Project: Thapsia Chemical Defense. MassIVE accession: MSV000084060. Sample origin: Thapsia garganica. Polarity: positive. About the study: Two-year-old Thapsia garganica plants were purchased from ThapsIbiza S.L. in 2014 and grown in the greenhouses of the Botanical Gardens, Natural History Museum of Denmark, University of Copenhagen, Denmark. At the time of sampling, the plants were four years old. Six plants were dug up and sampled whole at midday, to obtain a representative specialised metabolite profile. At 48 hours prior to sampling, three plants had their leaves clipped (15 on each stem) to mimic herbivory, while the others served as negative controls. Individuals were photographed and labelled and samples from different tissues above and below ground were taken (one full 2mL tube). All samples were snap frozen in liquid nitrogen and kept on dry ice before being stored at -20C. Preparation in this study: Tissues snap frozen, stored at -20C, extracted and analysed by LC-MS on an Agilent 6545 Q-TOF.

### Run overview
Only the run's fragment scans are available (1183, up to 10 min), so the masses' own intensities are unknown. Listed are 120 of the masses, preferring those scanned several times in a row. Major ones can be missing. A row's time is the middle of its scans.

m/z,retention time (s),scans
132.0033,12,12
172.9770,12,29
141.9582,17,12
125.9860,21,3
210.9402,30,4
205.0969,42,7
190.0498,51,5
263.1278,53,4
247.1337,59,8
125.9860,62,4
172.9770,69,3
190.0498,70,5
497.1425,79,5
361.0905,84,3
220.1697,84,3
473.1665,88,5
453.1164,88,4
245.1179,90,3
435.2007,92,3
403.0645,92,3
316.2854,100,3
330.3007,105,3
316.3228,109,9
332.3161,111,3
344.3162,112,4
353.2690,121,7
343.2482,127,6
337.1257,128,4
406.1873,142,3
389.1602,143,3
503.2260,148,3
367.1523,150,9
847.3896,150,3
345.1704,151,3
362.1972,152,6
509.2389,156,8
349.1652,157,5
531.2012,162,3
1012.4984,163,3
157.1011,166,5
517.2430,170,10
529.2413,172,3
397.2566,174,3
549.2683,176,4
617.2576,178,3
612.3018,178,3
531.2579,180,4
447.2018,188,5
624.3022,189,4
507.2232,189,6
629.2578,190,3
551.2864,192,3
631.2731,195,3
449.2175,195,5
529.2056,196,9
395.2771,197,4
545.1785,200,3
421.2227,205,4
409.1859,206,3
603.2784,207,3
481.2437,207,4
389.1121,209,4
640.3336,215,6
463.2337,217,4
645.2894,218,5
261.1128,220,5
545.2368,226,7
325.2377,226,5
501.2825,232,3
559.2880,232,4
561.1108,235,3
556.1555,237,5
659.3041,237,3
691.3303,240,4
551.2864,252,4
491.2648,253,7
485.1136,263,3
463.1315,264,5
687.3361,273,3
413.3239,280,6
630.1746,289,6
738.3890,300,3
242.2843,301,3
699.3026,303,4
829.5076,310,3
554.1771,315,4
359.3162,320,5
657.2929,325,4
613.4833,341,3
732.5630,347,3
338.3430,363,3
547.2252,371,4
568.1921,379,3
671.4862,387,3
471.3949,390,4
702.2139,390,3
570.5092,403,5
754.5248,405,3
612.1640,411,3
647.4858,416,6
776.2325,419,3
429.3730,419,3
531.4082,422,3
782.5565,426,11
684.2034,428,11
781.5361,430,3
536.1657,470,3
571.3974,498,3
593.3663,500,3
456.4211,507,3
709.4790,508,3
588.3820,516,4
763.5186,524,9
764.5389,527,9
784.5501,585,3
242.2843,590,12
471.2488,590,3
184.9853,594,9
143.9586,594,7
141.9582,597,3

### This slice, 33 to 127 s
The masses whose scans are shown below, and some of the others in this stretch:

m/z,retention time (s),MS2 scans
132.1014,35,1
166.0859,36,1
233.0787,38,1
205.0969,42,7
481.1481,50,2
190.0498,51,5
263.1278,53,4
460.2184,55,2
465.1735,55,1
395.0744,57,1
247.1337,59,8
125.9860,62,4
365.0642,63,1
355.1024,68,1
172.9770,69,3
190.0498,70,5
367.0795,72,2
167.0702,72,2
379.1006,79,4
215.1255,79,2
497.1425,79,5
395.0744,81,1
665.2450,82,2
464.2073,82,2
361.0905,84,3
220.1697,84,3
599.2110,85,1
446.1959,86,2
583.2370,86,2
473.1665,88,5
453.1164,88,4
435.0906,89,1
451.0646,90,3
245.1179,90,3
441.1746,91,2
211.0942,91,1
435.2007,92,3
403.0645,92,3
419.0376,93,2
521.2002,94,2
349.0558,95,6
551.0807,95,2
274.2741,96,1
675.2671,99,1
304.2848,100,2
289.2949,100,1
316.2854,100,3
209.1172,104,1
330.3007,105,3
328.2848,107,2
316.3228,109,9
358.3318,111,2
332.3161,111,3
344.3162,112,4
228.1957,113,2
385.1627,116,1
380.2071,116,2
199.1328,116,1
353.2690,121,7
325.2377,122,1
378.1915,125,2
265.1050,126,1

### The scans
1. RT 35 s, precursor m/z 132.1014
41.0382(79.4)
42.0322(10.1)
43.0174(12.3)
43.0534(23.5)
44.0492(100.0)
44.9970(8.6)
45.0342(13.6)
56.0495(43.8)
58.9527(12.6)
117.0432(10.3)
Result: Likely formula C6H13NO2 ([M+H]+, ion C6H14NO2+).
Peak assignments:
  41.0382 C3H5+
  43.0174 C2H3O+
  43.0534 C3H7+
  44.0492 C2H6N+
  44.9970 CHO2+
  45.0342 C2H5O+
  56.0495 C3H6N+
Chance of each structure for C6H13NO2 [M+H]+:
  Leucine, CC(C)CC(N)C(=O)O, p=0.14
  Norleucine, CCCCC(N)C(=O)O, p=0.06
  other, p=0.80

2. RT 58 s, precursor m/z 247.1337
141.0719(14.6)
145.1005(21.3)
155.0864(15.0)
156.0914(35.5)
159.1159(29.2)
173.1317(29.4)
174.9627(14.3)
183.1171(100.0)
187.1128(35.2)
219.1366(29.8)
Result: Composition C15H19O3+; not identified further.
Peak assignments:
  145.1005 C11H13+
  159.1159 C12H15+
  173.1317 C13H17+
  183.1171 C14H15+
  219.1366 C14H19O2+

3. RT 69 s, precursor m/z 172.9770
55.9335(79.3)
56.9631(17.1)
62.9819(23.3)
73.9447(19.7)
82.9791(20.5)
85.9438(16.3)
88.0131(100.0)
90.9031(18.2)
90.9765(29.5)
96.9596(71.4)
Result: Likely inorganic or metal-containing ion.

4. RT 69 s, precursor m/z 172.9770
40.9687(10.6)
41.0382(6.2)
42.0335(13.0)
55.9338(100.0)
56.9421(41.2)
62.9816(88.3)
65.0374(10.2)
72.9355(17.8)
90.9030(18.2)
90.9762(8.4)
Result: Likely inorganic or metal-containing ion.

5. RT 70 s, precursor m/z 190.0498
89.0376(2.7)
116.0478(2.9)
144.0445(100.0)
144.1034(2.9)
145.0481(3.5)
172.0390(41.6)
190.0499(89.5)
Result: Likely Kynurenic acid, O=C(O)c1cc(=O)c2ccccc2[nH]1 (C10H7NO3, [M+H]+).
Peak assignments:
  144.0445 C9H6NO+
  172.0390 C10H6NO2+
  190.0499 C10H8NO3+ precursor
Chance of each structure for C10H7NO3 [M+H]+:
  Kynurenic acid, O=C(O)c1cc(=O)c2ccccc2[nH]1, p=0.78
  8-hydroxy-2-quinolinecarboxylic acid, O=C(O)c1ccc2cccc(O)c2n1, p=0.04
  other, p=0.18

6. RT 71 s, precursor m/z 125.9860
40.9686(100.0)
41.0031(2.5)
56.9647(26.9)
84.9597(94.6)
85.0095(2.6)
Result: Likely inorganic or metal-containing ion.

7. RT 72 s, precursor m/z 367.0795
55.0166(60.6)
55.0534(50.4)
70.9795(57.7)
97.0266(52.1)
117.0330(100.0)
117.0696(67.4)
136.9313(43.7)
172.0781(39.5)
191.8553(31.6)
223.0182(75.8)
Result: Fragments with one fitting formula: 117.0696 C9H9+, 55.0534 C4H7+.

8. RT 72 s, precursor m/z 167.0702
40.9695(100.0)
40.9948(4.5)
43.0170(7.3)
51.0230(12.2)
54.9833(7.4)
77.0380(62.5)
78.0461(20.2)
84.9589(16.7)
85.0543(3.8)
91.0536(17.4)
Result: Likely formula C9H10O3 ([M+H]+, ion C9H11O3+). Much of the strong signal is not assigned to this ion.

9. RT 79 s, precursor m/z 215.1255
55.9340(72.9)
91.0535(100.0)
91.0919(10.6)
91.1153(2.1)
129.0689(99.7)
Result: Not annotated.

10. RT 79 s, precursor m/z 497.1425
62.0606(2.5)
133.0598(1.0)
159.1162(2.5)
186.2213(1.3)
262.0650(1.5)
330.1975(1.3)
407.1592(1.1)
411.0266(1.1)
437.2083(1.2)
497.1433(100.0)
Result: Fragments with one fitting formula: 159.1162 C12H15+, 62.0606 C2H8NO+.

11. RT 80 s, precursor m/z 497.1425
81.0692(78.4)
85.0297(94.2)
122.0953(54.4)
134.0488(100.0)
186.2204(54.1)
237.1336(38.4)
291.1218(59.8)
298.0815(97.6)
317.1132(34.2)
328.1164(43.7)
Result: Fragments with one fitting formula: 81.0692 C6H9+.

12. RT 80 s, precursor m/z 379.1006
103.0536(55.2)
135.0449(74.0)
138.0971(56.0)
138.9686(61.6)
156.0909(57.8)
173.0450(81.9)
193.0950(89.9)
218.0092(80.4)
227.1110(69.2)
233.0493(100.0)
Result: Fragments with one fitting formula: 103.0536 C8H7+.

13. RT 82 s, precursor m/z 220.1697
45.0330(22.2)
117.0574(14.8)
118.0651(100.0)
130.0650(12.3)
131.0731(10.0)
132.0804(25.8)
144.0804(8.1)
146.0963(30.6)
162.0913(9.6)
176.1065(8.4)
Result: Likely formula C14H21NO ([M+H]+, ion C14H22NO+).
Peak assignments:
  45.0330 C2H5O+
  117.0574 C8H7N+•
  118.0651 C8H8N+
  132.0804 C9H10N+
  146.0963 C10H12N+
  162.0913 C10H12NO+
  176.1065 C11H14NO+

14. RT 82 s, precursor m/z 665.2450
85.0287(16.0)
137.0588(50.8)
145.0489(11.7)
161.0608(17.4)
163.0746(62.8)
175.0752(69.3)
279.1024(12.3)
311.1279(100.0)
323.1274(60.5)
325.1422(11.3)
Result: Tentatively COc1cc(C2Oc3c(OC)cc(C=CCOC4OC(CO)C(O)C(O)C4O)cc3C2CO)ccc1OC1OC(CO)C(O)C(O)C1O or a related isomer (C32H42O16, [M+H-H2O]+). Likely class: 2-arylbenzofuran flavonoids.
Peak assignments:
  85.0287 C4H5O2+
  137.0588 C8H9O2+
  145.0489 C6H9O4+
  163.0746 C10H11O2+
  175.0752 C11H11O2+
  279.1024 C18H15O3+
  311.1279 C19H19O4+
  323.1274 C20H19O4+
  325.1422 C20H21O4+

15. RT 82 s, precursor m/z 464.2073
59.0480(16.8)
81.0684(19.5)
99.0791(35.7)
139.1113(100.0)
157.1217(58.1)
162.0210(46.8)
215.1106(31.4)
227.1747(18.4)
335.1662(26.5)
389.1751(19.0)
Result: Best ion formula, uncertain: C19H34N3O8S+.
Peak assignments:
  139.1113 C9H15O+
  157.1217 C9H17O2+
  215.1106 C11H19O2S+
  227.1747 C12H23N2O2+
  389.1751 C17H29N2O6S+
Chance of each structure for C19H33N3O8S [M+H]+:
  GSHNA, CCCCCC1OC(O)CC1SCC(NC(=O)CCC(N)C(=O)O)C(=O)NCC(=O)O, p=0.38
  other, p=0.62

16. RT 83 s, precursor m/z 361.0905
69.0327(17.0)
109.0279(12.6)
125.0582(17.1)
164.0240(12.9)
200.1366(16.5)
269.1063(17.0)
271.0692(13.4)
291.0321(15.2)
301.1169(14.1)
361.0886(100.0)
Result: Best ion formula, uncertain: C16H18NaO8+. This ion alone may not settle the call.

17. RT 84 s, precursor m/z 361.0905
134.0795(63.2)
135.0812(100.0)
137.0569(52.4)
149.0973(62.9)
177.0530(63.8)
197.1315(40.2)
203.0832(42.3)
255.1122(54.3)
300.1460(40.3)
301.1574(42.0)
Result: Fragments with one fitting formula: 135.0812 C9H11O+.

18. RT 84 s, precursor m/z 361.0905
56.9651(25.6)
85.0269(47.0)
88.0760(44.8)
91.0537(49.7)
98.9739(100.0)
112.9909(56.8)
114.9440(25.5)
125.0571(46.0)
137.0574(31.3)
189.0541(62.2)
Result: Best ion formula, uncertain: C16H18NaO8+. This ion alone may not settle the call.

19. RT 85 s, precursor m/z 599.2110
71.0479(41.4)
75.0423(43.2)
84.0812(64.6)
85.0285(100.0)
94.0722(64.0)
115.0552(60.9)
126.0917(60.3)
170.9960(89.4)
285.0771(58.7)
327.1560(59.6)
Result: Fragments with one fitting formula: 126.0917 C7H12NO+, 85.0285 C4H5O2+, 84.0812 C5H10N+. Possible markers: 84.0812 (lysine or pipecolate immonium).

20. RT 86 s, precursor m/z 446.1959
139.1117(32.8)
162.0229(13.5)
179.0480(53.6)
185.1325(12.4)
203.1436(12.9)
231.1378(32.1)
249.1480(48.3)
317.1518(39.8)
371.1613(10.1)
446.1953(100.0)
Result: Best ion formula, uncertain: C19H32N3O7S+. A better scan would help confirm this.
Peak assignments:
  139.1117 C9H15O+
  185.1325 C14H17+
  203.1436 C14H19O+
  231.1378 C15H19O2+
  249.1480 C15H21O3+
  317.1518 C14H25N2O4S+
  371.1613 C17H27N2O5S+
  446.1953 C19H32N3O7S+ precursor

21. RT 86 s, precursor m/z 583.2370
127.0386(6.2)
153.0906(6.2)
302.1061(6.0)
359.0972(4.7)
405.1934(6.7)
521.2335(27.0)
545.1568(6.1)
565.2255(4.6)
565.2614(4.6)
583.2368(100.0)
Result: Mass differences fit H2O to 565.2255. Formula candidates: C27H44NaO8S2+, score 0.11.

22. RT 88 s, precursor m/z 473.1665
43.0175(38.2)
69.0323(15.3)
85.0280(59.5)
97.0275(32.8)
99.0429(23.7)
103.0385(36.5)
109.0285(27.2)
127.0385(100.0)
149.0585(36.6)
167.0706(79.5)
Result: Composition C21H29O12+; not identified further. Likely class: Saccharolipids.
Peak assignments:
  43.0175 C2H3O+
  85.0280 C4H5O2+
  97.0275 C5H5O2+
  99.0429 C5H7O2+
  103.0385 C4H7O3+
  109.0285 C6H5O2+
  127.0385 C6H7O3+
  149.0585 C9H9O2+
  167.0706 C9H11O3+

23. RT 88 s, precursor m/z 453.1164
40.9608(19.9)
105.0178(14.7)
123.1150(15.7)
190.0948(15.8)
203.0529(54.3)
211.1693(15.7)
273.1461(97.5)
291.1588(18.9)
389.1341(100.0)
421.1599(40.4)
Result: Fragments with one fitting formula: 105.0178 C3H5O4+.

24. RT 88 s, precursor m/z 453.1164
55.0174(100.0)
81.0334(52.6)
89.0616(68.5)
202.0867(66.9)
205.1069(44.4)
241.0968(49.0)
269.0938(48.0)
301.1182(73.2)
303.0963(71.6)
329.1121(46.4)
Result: Fragments with one fitting formula: 55.0174 C3H3O+.

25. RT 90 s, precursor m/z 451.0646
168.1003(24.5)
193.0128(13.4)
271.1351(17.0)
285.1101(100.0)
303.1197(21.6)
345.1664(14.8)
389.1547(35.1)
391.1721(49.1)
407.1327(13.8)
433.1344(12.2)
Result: Unassigned.

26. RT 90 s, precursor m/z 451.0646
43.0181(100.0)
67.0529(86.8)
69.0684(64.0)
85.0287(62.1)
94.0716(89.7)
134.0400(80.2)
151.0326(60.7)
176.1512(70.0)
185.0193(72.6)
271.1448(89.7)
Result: Fragments with one fitting formula: 85.0287 C4H5O2+, 43.0181 C2H3O+.

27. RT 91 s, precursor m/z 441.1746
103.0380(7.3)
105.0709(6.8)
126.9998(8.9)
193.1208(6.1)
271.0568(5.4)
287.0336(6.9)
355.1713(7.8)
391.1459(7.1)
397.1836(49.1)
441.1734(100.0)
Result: Likely formula C19H30O10 ([M+Na]+, ion C19H30NaO10+). A better scan would help confirm this.
Peak assignments:
  103.0380 C4H7O3+
  126.9998 C3H4NaO4+
  193.1208 C12H17O2+
  355.1713 C16H28NaO7+
  397.1836 C18H30NaO8+
  441.1734 C19H30NaO10+ precursor
Chance of each structure for C19H30O10 [M+Na]+:
  CC(C)C1=CC(OC2OC(COC(=O)CC(=O)O)C(O)C(O)C2O)C(C)(O)CC1, p=0.15
  C=CC(C)(O)CCC=C(C)COC1OC(COC(=O)CC(=O)O)C(O)C(O)C1O (in silico), p=0.04
  other, p=0.81

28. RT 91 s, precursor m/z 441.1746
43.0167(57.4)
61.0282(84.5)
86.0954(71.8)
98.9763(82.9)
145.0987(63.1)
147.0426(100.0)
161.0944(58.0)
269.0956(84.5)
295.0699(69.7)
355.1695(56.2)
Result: Fragments with one fitting formula: 86.0954 C5H12N+, 61.0282 C2H5O2+. Possible markers: 86.0954 (leucine or isoleucine immonium).

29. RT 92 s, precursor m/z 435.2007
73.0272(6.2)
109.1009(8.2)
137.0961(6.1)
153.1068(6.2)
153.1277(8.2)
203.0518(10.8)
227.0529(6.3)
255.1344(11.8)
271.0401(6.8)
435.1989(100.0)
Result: Best ion formula, uncertain: C21H32NaO8+. A better scan would help confirm this.

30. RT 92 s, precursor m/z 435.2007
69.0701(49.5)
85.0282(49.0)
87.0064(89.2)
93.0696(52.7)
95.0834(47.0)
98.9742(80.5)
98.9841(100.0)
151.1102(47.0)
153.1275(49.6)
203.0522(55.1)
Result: Best ion formula, uncertain: C21H32NaO8+. A better scan would help confirm this.
Peak assignments:
  69.0701 C5H9+
  85.0282 C4H5O2+
  93.0696 C7H9+
  153.1275 C10H17O+
  203.0522 C6H12NaO6+

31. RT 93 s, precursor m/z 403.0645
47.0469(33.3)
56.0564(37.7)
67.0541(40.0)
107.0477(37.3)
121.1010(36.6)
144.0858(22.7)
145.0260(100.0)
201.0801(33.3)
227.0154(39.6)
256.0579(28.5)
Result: Likely formula C17H16O10 ([M+Na]+, ion C17H16NaO10+). A better scan would help confirm this.
Peak assignments:
  67.0541 C5H7+
  121.1010 C9H13+
  145.0260 C7H6NaO2+
  227.0154 C7H8NaO7+
  256.0579 C11H12O7+•

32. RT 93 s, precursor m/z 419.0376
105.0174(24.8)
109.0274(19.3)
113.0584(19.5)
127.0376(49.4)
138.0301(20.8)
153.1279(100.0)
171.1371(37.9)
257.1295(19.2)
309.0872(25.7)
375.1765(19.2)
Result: Elutes with scan 31, and the two masses fit one molecule, C17H16O10, as [M+Na]+ there and [M+K]+ here. Going by this scan only: Fragments with one fitting formula: 153.1279 C10H17O+, 105.0174 C3H5O4+.

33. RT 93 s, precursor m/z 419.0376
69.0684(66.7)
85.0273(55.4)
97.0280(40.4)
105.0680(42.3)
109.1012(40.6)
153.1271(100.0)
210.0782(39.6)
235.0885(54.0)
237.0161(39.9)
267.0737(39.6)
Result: Elutes with scan 31, and together they fit one molecule, C17H16O10, as [M+Na]+ there and [M+K]+ here. From this scan alone: Fragments with one fitting formula: 109.1012 C8H13+.

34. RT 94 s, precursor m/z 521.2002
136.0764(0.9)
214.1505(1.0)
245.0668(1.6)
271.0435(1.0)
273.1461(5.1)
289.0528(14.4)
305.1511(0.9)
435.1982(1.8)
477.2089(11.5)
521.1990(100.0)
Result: Likely formula C24H34O11 ([M+Na]+, ion C24H34NaO11+).
Peak assignments:
  273.1461 C15H22NaO3+
  289.0528 C9H14NaO9+
  305.1511 C19H22NaO2+
  435.1982 C21H32NaO8+
  477.2089 C23H34NaO9+
  521.1990 C24H34NaO11+ precursor

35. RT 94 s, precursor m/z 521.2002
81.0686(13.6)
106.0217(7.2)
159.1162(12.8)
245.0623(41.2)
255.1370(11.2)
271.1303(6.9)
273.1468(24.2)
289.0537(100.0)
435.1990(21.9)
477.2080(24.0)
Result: Best ion formula, uncertain: C24H34NaO11+.
Peak assignments:
  159.1162 C12H15+
  245.0623 C8H14NaO7+
  255.1370 C17H19O2+
  271.1303 C15H20NaO3+
  435.1990 C21H32NaO8+
  477.2080 C23H34NaO9+

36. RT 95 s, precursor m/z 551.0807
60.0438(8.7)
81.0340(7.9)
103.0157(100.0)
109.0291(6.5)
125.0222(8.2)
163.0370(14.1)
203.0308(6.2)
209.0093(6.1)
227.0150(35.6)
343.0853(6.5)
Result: Tentatively O=C(C=Cc1ccc(O)c(O)c1)OC1C=C(C(=O)O)OC(C(=O)O)C1OC(=O)C=Cc1ccc(O)c(O)c1 or a related isomer (C25H20O13, [M+Na]+).
Peak assignments:
  81.0340 C5H5O+
  103.0157 C5H4NaO+
  109.0291 C6H5O2+
  125.0222 C6H5O3+
  163.0370 C7H8NaO3+
  203.0308 C9H8NaO4+
  227.0150 C7H8NaO7+
Chance of each structure for C25H20O13 [M+Na]+:
  O=C(C=Cc1ccc(O)c(O)c1)OC1C=C(C(=O)O)OC(C(=O)O)C1OC(=O)C=Cc1ccc(O)c(O)c1, p=0.49
  other, p=0.51

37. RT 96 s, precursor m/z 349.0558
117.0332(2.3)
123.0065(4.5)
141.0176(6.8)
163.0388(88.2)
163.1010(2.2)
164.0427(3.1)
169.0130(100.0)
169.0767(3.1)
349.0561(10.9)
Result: Likely formula C16H12O9 ([M+H]+, ion C16H13O9+).
Peak assignments:
  141.0176 C6H5O4+
  163.0388 C9H7O3+
  169.0130 C7H5O5+
  349.0561 C16H13O9+ precursor

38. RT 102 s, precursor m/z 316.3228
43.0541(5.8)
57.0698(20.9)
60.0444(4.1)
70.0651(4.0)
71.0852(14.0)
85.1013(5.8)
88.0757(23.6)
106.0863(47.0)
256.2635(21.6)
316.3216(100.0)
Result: Likely formula C19H41NO2 ([M+H]+, ion C19H42NO2+).
Peak assignments:
  43.0541 C3H7+
  57.0698 C4H9+
  60.0444 C2H6NO+
  70.0651 C4H8N+
  71.0852 C5H11+
  85.1013 C6H13+
  88.0757 C4H10NO+
  106.0863 C4H12NO2+
  256.2635 C16H34NO+
  316.3216 C19H42NO2+ precursor

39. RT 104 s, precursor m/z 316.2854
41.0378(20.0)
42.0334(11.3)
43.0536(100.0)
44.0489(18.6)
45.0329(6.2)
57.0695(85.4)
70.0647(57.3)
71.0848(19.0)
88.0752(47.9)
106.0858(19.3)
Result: Likely formula C18H37NO3 ([M+H]+, ion C18H38NO3+).
Peak assignments:
  41.0378 C3H5+
  42.0334 C2H4N+
  43.0536 C3H7+
  44.0489 C2H6N+
  45.0329 C2H5O+
  57.0695 C4H9+
  70.0647 C4H8N+
  71.0848 C5H11+
  88.0752 C4H10NO+
  106.0858 C4H12NO2+

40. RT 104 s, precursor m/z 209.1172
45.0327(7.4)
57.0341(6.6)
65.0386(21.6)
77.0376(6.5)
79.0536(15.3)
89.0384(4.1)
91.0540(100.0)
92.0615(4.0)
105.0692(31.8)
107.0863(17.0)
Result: Likely formula C12H16O3 ([M+H]+, ion C12H17O3+).
Peak assignments:
  45.0327 C2H5O+
  57.0341 C3H5O+
  65.0386 C5H5+
  77.0376 C6H5+
  79.0536 C6H7+
  89.0384 C7H5+
  91.0540 C7H7+
  105.0692 C8H9+
  107.0863 C8H11+

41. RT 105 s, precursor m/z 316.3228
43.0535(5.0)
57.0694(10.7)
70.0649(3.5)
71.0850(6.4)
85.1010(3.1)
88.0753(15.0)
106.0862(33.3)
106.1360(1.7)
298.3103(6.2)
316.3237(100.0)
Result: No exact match. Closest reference: Lauryldiethanolamine, CCCCCCCCCCCCN(CCO)CCO ([M+H]+ 274.2741), shifted by +42.0470 (+C3H6). So [M+H]+ of C19H41NO2. The scaffold is a hypothesis.
Peak assignments:
  57.0694 C4H9+
  70.0649 C4H8N+
  71.0850 C5H11+
  85.1010 C6H13+
  88.0753 C4H10NO+
  106.0862 C4H12NO2+
  298.3103 C19H40NO+
  316.3237 C19H42NO2+ precursor

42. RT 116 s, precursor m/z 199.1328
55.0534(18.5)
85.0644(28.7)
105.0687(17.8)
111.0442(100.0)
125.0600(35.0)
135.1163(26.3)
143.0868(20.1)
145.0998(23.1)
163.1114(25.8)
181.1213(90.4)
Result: Composition C11H19O3+; not identified further.
Peak assignments:
  55.0534 C4H7+
  85.0644 C5H9O+
  105.0687 C8H9+
  111.0442 C6H7O2+
  125.0600 C7H9O2+
  135.1163 C10H15+
  163.1114 C11H15O+
  181.1213 C11H17O2+

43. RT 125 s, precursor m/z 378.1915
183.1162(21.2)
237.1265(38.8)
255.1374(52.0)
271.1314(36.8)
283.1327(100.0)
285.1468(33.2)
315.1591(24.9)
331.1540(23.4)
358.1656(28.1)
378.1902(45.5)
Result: Likely formula C20H24O6 ([M+NH4]+, ion C20H28NO6+).
Peak assignments:
  183.1162 C14H15+
  237.1265 C17H17O+
  255.1374 C17H19O2+
  271.1314 C17H19O3+
  283.1327 C18H19O3+
  285.1468 C18H21O3+
  315.1591 C19H23O4+
  331.1540 C19H23O5+
  378.1902 C20H28NO6+ precursor
Chance of each structure for C20H24O6 [M+NH4]+:
  Antheridic acid, C=C1C2C=C3C(C(=O)OC)C4C5(C)C(=O)OC4(CCC5O)C3(CC2)C1O, p=0.08
  C=C1CC23CC1(O)CCC2C12CCC(=O)C(C)(C(=O)O1)C2C3C(=O)OC, p=0.04
  other, p=0.88

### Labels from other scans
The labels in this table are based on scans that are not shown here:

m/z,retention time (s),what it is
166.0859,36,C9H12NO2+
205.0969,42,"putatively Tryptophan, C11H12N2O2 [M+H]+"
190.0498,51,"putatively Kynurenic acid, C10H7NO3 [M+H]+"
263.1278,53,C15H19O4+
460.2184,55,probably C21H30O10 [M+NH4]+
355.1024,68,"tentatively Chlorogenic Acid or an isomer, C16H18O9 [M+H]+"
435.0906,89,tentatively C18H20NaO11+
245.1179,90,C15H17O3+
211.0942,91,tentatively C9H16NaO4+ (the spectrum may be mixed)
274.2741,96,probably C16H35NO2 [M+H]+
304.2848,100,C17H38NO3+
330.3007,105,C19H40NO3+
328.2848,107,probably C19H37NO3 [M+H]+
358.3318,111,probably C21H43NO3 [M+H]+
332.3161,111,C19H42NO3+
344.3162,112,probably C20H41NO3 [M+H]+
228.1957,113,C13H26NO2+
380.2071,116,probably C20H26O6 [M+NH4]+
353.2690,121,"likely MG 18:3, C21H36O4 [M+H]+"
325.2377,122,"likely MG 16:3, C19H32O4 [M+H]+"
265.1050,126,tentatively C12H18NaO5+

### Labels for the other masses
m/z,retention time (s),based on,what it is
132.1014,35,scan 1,probably C6H13NO2 [M+H]+
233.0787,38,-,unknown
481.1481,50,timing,probably [M+K]+ of the molecule that gives 460.2184 (C21H30O10)
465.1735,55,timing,probably [M+Na]+ of the molecule that gives 460.2184 (C21H30O10)
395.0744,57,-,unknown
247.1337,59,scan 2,C15H19O3+
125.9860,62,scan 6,probably an inorganic or metal-containing ion
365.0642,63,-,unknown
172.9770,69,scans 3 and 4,probably an inorganic or metal-containing ion
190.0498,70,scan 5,"likely Kynurenic acid, C10H7NO3 [M+H]+"
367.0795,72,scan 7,unknown
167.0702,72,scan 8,probably C9H10O3 [M+H]+ (the spectrum may be mixed)
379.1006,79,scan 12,unknown
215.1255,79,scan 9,unknown
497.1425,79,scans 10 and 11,unknown
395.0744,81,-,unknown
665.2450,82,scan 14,"tentatively COc1cc(C2Oc3c(OC)cc(C=CCOC4OC(CO)C(O)C(O)C4O)cc3C2CO)ccc1OC1OC(CO)C(O)C(O)C1O or an isomer, C32H42O16 [M+H-H2O]+"
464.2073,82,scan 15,tentatively C19H34N3O8S+
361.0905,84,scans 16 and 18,tentatively C16H18NaO8+
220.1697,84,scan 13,probably C14H21NO [M+H]+
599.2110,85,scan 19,unknown
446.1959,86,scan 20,tentatively C19H32N3O7S+
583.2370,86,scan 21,unknown
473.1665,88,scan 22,C21H29O12+
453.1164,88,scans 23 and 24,unknown
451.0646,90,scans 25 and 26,unknown
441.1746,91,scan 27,probably C19H30O10 [M+Na]+
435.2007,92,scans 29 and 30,tentatively C21H32NaO8+
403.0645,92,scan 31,probably C17H16O10 [M+Na]+
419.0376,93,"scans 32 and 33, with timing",probably [M+K]+ of the molecule that gives 403.0645 (C17H16O10)
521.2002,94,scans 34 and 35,probably C24H34O11 [M+Na]+
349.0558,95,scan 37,probably C16H12O9 [M+H]+
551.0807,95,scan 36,"tentatively O=C(C=Cc1ccc(O)c(O)c1)OC1C=C(C(=O)O)OC(C(=O)O)C1OC(=O)C=Cc1ccc(O)c(O)c1 or an isomer, C25H20O13 [M+Na]+"
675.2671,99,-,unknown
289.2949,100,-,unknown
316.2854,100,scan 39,probably C18H37NO3 [M+H]+
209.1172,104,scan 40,probably C12H16O3 [M+H]+
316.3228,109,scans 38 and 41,probably C19H41NO2 [M+H]+
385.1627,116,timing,probably [M+Na]+ of the molecule that gives 380.2071 (C20H26O6)
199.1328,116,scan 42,C11H19O3+
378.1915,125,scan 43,probably C20H24O6 [M+NH4]+

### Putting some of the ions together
- At 55 s, 3 masses probably come from one molecule, C21H30O10: 460.2184 [M+NH4]+, 465.1735 [M+Na]+ and 481.1481 [M+K]+.
- At 92 s, 2 masses probably come from one molecule, C17H16O10: 403.0645 [M+Na]+ and 419.0376 [M+K]+.
- At 116 s, 2 masses probably come from one molecule, C20H26O6: 380.2071 [M+NH4]+ and 385.1627 [M+Na]+.